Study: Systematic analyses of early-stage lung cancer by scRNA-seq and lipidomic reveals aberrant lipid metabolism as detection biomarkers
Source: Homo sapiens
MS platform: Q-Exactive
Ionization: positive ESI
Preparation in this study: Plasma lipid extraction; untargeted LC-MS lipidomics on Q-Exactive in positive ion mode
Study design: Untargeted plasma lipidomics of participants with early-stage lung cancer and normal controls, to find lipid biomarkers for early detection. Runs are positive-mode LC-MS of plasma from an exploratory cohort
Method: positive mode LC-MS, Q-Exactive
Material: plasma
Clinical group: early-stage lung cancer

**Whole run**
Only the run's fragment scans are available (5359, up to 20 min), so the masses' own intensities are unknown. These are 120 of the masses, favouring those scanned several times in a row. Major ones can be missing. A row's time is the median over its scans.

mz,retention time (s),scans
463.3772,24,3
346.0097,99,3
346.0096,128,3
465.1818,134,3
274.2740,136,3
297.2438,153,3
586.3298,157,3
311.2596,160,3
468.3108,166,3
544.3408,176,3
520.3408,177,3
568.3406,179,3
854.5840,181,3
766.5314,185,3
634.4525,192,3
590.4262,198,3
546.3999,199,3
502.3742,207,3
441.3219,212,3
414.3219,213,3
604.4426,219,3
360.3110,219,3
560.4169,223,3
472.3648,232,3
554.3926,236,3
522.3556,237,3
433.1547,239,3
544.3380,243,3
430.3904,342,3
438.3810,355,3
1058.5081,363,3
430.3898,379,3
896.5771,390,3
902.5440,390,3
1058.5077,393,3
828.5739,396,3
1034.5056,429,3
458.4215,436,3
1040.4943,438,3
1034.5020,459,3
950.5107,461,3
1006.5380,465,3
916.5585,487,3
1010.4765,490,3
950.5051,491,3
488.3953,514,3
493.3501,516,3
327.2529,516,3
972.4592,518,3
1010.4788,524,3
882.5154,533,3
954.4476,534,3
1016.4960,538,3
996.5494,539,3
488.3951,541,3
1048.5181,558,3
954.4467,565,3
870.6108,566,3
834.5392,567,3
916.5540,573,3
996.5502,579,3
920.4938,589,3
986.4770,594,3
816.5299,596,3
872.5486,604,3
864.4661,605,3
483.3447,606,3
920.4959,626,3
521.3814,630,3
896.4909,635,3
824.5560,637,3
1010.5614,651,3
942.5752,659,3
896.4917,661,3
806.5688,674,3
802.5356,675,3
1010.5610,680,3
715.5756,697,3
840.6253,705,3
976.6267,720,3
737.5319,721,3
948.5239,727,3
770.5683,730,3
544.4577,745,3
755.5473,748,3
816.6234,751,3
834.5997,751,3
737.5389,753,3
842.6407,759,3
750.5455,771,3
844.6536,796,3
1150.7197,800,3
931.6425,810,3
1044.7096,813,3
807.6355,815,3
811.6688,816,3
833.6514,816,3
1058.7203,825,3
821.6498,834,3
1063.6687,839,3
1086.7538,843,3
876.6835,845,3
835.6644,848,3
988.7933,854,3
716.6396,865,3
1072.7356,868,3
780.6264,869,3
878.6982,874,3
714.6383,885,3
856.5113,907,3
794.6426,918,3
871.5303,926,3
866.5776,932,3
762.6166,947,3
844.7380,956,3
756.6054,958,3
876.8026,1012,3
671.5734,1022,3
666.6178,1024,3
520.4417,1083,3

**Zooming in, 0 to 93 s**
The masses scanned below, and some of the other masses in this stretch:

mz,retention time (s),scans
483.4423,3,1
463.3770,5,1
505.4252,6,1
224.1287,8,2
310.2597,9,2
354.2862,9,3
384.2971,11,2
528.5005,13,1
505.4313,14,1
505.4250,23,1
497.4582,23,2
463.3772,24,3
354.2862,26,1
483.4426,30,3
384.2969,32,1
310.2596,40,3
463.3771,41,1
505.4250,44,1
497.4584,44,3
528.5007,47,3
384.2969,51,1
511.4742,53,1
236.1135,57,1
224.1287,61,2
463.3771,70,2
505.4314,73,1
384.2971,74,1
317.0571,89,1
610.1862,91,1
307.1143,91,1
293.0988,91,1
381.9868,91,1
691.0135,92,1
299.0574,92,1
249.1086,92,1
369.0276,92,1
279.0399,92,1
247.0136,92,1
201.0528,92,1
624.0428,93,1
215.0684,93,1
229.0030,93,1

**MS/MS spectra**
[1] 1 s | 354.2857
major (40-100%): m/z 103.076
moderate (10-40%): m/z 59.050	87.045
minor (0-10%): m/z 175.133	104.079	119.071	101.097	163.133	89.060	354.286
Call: C17H40NO6+; most likely C17H36O6 as [M+NH4]+. No structure assigned. Likely class: Organooxygen compounds.
Peak assignments: 354.286 precursor; 175.133 C9H19O3+; 103.076 C5H11O2+; 87.045 C4H7O2+; 59.050 C3H7O+
Ranked candidates for C17H36O6 [M+NH4]+: CCCCOCCOCCOCOCCOCCOCCCC: 42%; other: 58%

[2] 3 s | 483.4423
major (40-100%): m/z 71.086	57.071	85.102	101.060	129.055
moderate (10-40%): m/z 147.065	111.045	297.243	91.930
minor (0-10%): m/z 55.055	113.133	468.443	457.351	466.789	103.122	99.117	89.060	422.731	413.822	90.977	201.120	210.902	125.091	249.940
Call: C30H59O4+; most likely C30H58O4 as [M+H]+. No structure assigned. Likely class: Fatty Acyls.
Peak assignments: 297.243 C18H33O3+ (C12H26O lost); 147.065 C6H11O4+; 129.055 C6H9O3+; 113.133 C8H17+; 111.045 C6H7O2+; 101.060 C5H9O2+; 99.117 C7H15+; 85.102 C6H13+; 71.086 C5H11+; 57.071 C4H9+; 55.055 C4H7+
Ranked candidates for C30H58O4 [M+H]+: bis(10-methylundecyl) hexanedioate, CC(C)CCCCCCCCCOC(=O)CCCCC(=O)OCCCCCCCCCC(C)C: 24%; didodecyl hexanedioate, CCCCCCCCCCCCOC(=O)CCCCC(=O)OCCCCCCCCCCCC: 9%; bis(2-ethyldecyl) hexanedioate, CCCCCCCCC(CC)COC(=O)CCCCC(=O)OCC(CC)CCCCCCCC: 5%; bis(2-butyloctyl) hexanedioate, CCCCCCC(CCCC)COC(=O)CCCCC(=O)OCC(CCCC)CCCCCC: 4%; other: 58%

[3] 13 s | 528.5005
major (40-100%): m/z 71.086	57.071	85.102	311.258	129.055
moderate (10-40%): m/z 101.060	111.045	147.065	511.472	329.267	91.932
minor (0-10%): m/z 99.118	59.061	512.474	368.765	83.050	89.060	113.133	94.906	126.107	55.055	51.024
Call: C32H66NO4+; most likely C32H62O4 as [M+NH4]+. No structure assigned. Likely class: Fatty Acyls.
Peak assignments: 511.472 C32H63O4+ (NH3 lost); 147.065 C6H11O4+; 129.055 C6H9O3+; 113.133 C8H17+; 111.045 C6H7O2+; 101.060 C5H9O2+; 99.118 C7H15+; 85.102 C6H13+; 83.050 C5H7O+; 71.086 C5H11+; 57.071 C4H9+; 55.055 C4H7+
Ranked candidates for C32H62O4 [M+NH4]+: bis(11-methyldodecyl) hexanedioate, CC(C)CCCCCCCCCCOC(=O)CCCCC(=O)OCCCCCCCCCCC(C)C: 23%; ditridecyl hexanedioate, CCCCCCCCCCCCCOC(=O)CCCCC(=O)OCCCCCCCCCCCCC: 6%; bis(3-butylnonyl) hexanedioate, CCCCCCC(CCCC)CCOC(=O)CCCCC(=O)OCCC(CCCC)CCCCCC: 5%; other: 66%

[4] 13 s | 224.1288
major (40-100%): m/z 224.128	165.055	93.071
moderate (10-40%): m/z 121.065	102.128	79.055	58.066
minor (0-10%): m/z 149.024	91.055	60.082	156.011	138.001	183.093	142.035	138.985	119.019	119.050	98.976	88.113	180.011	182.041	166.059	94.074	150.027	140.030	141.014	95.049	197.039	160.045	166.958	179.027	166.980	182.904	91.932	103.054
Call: The ion is C12H18NO3+.
Peak assignments: 224.128 precursor; 165.055 C9H9O3+ (C3H9N lost); 121.065 C8H9O+ (C4H9NO2 lost); 119.050 C8H7O+ (C4H11NO2 lost); 93.071 C7H9+ (C5H9NO3 lost); 91.055 C7H7+ (C5H11NO3 lost); 88.113 C5H14N+ (C7H4O3 lost); 79.055 C6H7+ (C6H11NO3 lost); 60.082 C3H10N+ (C9H8O3 lost); 58.066 C3H8N+ (C9H10O3 lost)

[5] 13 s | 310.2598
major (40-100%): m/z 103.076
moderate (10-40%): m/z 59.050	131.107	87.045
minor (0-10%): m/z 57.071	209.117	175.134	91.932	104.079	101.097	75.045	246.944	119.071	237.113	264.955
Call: C15H36NO5+; most likely C15H32O5 as [M+NH4]+. No structure assigned. Likely class: Organooxygen compounds.
Peak assignments: 131.107 C7H15O2+; 103.076 C5H11O2+; 101.097 C6H13O+; 87.045 C4H7O2+; 75.045 C3H7O2+; 59.050 C3H7O+; 57.071 C4H9+
Ranked candidates for C15H32O5 [M+NH4]+: CCCCOCCOCCOCOCCOCCCC (in silico): 19%; other: 81%

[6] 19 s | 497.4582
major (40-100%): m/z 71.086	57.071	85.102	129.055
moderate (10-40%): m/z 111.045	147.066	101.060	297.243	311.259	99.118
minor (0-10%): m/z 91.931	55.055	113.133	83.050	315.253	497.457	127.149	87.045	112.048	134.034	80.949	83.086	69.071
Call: The ion is C31H61O4+. Likely class: Fatty Acyls.
Peak assignments: 497.457 precursor; 311.259 C19H35O3+ (C12H26O lost); 297.243 C18H33O3+; 147.066 C6H11O4+; 129.055 C6H9O3+; 113.133 C8H17+; 111.045 C6H7O2+; 101.060 C5H9O2+; 99.118 C7H15+; 85.102 C6H13+; 83.050 C5H7O+; 71.086 C5H11+; 57.071 C4H9+; 55.055 C4H7+

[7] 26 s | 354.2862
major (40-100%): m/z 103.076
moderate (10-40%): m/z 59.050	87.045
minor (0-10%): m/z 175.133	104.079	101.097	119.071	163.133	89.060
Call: C17H40NO6+; most likely C17H36O6 as [M+NH4]+. No structure assigned. Likely class: Organooxygen compounds.
Peak assignments: 175.133 C9H19O3+; 103.076 C5H11O2+; 87.045 C4H7O2+; 59.050 C3H7O+
Ranked candidates for C17H36O6 [M+NH4]+: CCCCOCCOCCOCOCCOCCOCCCC: 42%; other: 58%

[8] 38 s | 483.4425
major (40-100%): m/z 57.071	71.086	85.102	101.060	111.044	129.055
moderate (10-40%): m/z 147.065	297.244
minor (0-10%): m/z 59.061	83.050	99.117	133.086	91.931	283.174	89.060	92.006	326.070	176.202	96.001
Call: C30H59O4+; most likely C30H58O4 as [M+H]+. No structure assigned. Likely class: Fatty Acyls.
Peak assignments: 297.244 C18H33O3+ (C12H26O lost); 147.065 C6H11O4+; 129.055 C6H9O3+; 111.044 C6H7O2+; 101.060 C5H9O2+; 99.117 C7H15+; 85.102 C6H13+; 83.050 C5H7O+; 71.086 C5H11+; 57.071 C4H9+
Ranked candidates for C30H58O4 [M+H]+: bis(10-methylundecyl) hexanedioate, CC(C)CCCCCCCCCOC(=O)CCCCC(=O)OCCCCCCCCCC(C)C: 24%; didodecyl hexanedioate, CCCCCCCCCCCCOC(=O)CCCCC(=O)OCCCCCCCCCCCC: 9%; bis(2-ethyldecyl) hexanedioate, CCCCCCCCC(CC)COC(=O)CCCCC(=O)OCC(CC)CCCCCCCC: 5%; bis(2-butyloctyl) hexanedioate, CCCCCCC(CCCC)COC(=O)CCCCC(=O)OCC(CCCC)CCCCCC: 4%; other: 58%

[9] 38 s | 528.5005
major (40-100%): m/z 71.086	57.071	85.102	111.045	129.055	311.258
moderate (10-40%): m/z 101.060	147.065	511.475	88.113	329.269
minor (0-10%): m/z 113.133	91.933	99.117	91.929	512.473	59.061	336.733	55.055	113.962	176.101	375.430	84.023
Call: The ion is C32H66NO4+. Likely class: Fatty Acyls.
Peak assignments: 512.473 C31H62NO4+ (CH4 lost); 511.475 C32H63O4+ (NH3 lost); 329.269 C19H37O4+ (C13H29N lost); 147.065 C6H11O4+; 129.055 C6H9O3+; 113.133 C8H17+; 111.045 C6H7O2+; 101.060 C5H9O2+; 99.117 C7H15+; 85.102 C6H13+; 71.086 C5H11+; 57.071 C4H9+; 55.055 C4H7+

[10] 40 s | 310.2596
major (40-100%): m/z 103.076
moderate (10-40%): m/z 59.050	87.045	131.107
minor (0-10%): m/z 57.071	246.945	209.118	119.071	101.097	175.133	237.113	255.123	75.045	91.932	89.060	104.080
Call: C15H36NO5+; most likely C15H32O5 as [M+NH4]+. No structure assigned. Likely class: Organooxygen compounds.
Peak assignments: 131.107 C7H15O2+; 119.071 C5H11O3+; 103.076 C5H11O2+; 101.097 C6H13O+; 87.045 C4H7O2+; 59.050 C3H7O+; 57.071 C4H9+
Ranked candidates for C15H32O5 [M+NH4]+: CCCCOCCOCCOCOCCOCCCC (in silico): 19%; other: 81%

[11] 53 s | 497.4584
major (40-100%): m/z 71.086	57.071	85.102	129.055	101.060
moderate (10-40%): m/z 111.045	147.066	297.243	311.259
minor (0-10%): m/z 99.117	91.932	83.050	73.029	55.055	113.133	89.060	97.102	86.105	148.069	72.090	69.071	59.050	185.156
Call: The ion is C31H61O4+. Likely class: Fatty Acyls.
Peak assignments: 311.259 C19H35O3+ (C12H26O lost); 297.243 C18H33O3+; 147.066 C6H11O4+; 129.055 C6H9O3+; 113.133 C8H17+; 111.045 C6H7O2+; 101.060 C5H9O2+; 99.117 C7H15+; 85.102 C6H13+; 83.050 C5H7O+; 73.029 C3H5O2+; 71.086 C5H11+; 57.071 C4H9+; 55.055 C4H7+

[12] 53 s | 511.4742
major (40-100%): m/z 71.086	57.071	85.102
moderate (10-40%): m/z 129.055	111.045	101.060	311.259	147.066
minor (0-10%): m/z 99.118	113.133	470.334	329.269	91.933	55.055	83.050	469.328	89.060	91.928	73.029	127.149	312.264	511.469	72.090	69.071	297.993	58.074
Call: The ion is C32H63O4+. Likely class: Fatty Acyls.
Peak assignments: 511.469 precursor; 329.269 C19H37O4+ (C13H26 lost); 311.259 C19H35O3+; 147.066 C6H11O4+; 129.055 C6H9O3+; 113.133 C8H17+; 111.045 C6H7O2+; 101.060 C5H9O2+; 99.118 C7H15+; 85.102 C6H13+; 83.050 C5H7O+; 71.086 C5H11+; 57.071 C4H9+; 55.055 C4H7+

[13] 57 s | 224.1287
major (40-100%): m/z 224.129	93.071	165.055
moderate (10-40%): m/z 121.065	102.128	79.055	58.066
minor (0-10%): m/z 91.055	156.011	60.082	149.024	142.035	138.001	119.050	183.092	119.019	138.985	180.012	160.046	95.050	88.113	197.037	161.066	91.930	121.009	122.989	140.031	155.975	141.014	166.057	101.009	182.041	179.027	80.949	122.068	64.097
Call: The ion is C12H18NO3+.
Peak assignments: 224.129 precursor; 165.055 C9H9O3+ (C3H9N lost); 121.065 C8H9O+ (C4H9NO2 lost); 119.050 C8H7O+ (C4H11NO2 lost); 95.050 C6H7O+ (C6H11NO2 lost); 93.071 C7H9+ (C5H9NO3 lost); 91.055 C7H7+ (C5H11NO3 lost); 79.055 C6H7+ (C6H11NO3 lost); 60.082 C3H10N+ (C9H8O3 lost); 58.066 C3H8N+ (C9H10O3 lost)

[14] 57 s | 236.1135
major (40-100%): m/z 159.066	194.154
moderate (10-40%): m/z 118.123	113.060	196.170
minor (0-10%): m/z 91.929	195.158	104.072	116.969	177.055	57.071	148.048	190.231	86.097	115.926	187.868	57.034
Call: The ion is C9H18NO6+.
Peak assignments: 159.066 C7H11O4+ (C2H7NO2 lost); 113.060 C6H9O2+ (C3H9NO4 lost); 57.071 C4H9+ (C5H9NO6 lost); 57.034 C3H5O+ (C6H13NO5 lost)

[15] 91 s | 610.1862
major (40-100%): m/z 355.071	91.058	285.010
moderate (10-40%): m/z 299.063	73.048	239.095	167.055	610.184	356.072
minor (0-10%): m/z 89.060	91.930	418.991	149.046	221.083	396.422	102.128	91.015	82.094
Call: Reads as siloxane background ion.

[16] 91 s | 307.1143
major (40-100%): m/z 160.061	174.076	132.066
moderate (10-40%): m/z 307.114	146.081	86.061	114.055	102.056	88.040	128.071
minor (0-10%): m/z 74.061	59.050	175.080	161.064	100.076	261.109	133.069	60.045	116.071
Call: C11H19N2O8+; most likely C11H18N2O8 as [M+H]+. No structure assigned. Likely class: Carboxylic acids and derivatives.
Peak assignments: 307.114 precursor; 174.076 C7H12NO4+ (C4H7NO4 lost); 160.061 C6H10NO4+ (C5H9NO4 lost); 146.081 C6H12NO3+ (C5H7NO5 lost); 132.066 C5H10NO3+ (C6H9NO5 lost); 128.071 C6H10NO2+ (C5H9NO6 lost); 114.055 C5H8NO2+ (C6H11NO6 lost); 102.056 C4H8NO2+; 100.076 C5H10NO+; 88.040 C3H6NO2+; 86.061 C4H8NO+; 74.061 C3H8NO+; 59.050 C3H7O+
Ranked candidates for C11H18N2O8 [M+H]+: CC(C(=O)O)N(CCN(CC(=O)O)CC(=O)O)CC(=O)O: 14%; COC(=O)CN(CCN(CC(=O)O)CC(=O)O)CC(=O)O (in silico): 4%; CC(CN(CC(=O)O)CC(=O)O)N(CC(=O)O)CC(=O)O: 3%; other: 79%

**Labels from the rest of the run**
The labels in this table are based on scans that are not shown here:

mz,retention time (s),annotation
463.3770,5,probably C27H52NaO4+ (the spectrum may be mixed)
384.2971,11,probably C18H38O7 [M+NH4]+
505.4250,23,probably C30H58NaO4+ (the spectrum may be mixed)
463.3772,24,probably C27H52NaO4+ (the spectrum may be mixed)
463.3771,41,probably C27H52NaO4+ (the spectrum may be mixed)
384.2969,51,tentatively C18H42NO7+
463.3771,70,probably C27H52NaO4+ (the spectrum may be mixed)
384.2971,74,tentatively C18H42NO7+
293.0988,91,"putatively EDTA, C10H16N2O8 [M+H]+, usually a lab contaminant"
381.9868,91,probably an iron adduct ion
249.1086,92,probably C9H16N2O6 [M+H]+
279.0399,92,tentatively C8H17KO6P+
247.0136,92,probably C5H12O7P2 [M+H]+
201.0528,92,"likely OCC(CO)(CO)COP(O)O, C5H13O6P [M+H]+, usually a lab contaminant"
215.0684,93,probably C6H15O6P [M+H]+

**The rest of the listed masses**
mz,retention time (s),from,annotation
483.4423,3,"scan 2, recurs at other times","probably C30H58O4 [M+H]+ (perhaps background, or a peak's tail)"
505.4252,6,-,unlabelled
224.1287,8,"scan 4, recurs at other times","C12H18NO3+ (perhaps background, or a peak's tail)"
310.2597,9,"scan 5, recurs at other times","probably C15H32O5 [M+NH4]+ (perhaps background, or a peak's tail)"
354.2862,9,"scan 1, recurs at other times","probably C17H36O6 [M+NH4]+ (perhaps background, or a peak's tail)"
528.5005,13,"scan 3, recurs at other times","probably C32H62O4 [M+NH4]+ (perhaps background, or a peak's tail)"
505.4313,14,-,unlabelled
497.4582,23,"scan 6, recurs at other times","C31H61O4+ (perhaps background, or a peak's tail)"
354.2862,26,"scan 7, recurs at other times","probably C17H36O6 [M+NH4]+ (perhaps background, or a peak's tail)"
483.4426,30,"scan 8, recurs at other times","probably C30H58O4 [M+H]+ (perhaps background, or a peak's tail)"
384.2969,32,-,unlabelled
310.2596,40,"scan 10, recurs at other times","probably C15H32O5 [M+NH4]+ (perhaps background, or a peak's tail)"
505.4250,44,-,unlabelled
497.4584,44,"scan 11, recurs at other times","C31H61O4+ (perhaps background, or a peak's tail)"
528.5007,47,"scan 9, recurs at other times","C32H66NO4+ (perhaps background, or a peak's tail)"
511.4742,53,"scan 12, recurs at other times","C32H63O4+ (perhaps background, or a peak's tail)"
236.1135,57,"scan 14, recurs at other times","C9H18NO6+ (perhaps background, or a peak's tail)"
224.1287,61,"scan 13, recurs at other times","C12H18NO3+ (perhaps background, or a peak's tail)"
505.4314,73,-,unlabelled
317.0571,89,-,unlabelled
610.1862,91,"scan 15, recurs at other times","probably a siloxane background ion (perhaps background, or a peak's tail)"
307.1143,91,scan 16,probably C11H18N2O8 [M+H]+
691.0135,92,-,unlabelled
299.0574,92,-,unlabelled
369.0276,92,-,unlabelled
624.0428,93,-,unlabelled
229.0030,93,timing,probably [M+H-H2O]+ of the molecule that gives 247.0136 (C5H12O7P2)

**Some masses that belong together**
- At 92 s, 2 masses probably come from one molecule, C5H12O7P2: 247.0136 [M+H]+ and 229.0030 [M+H-H2O]+.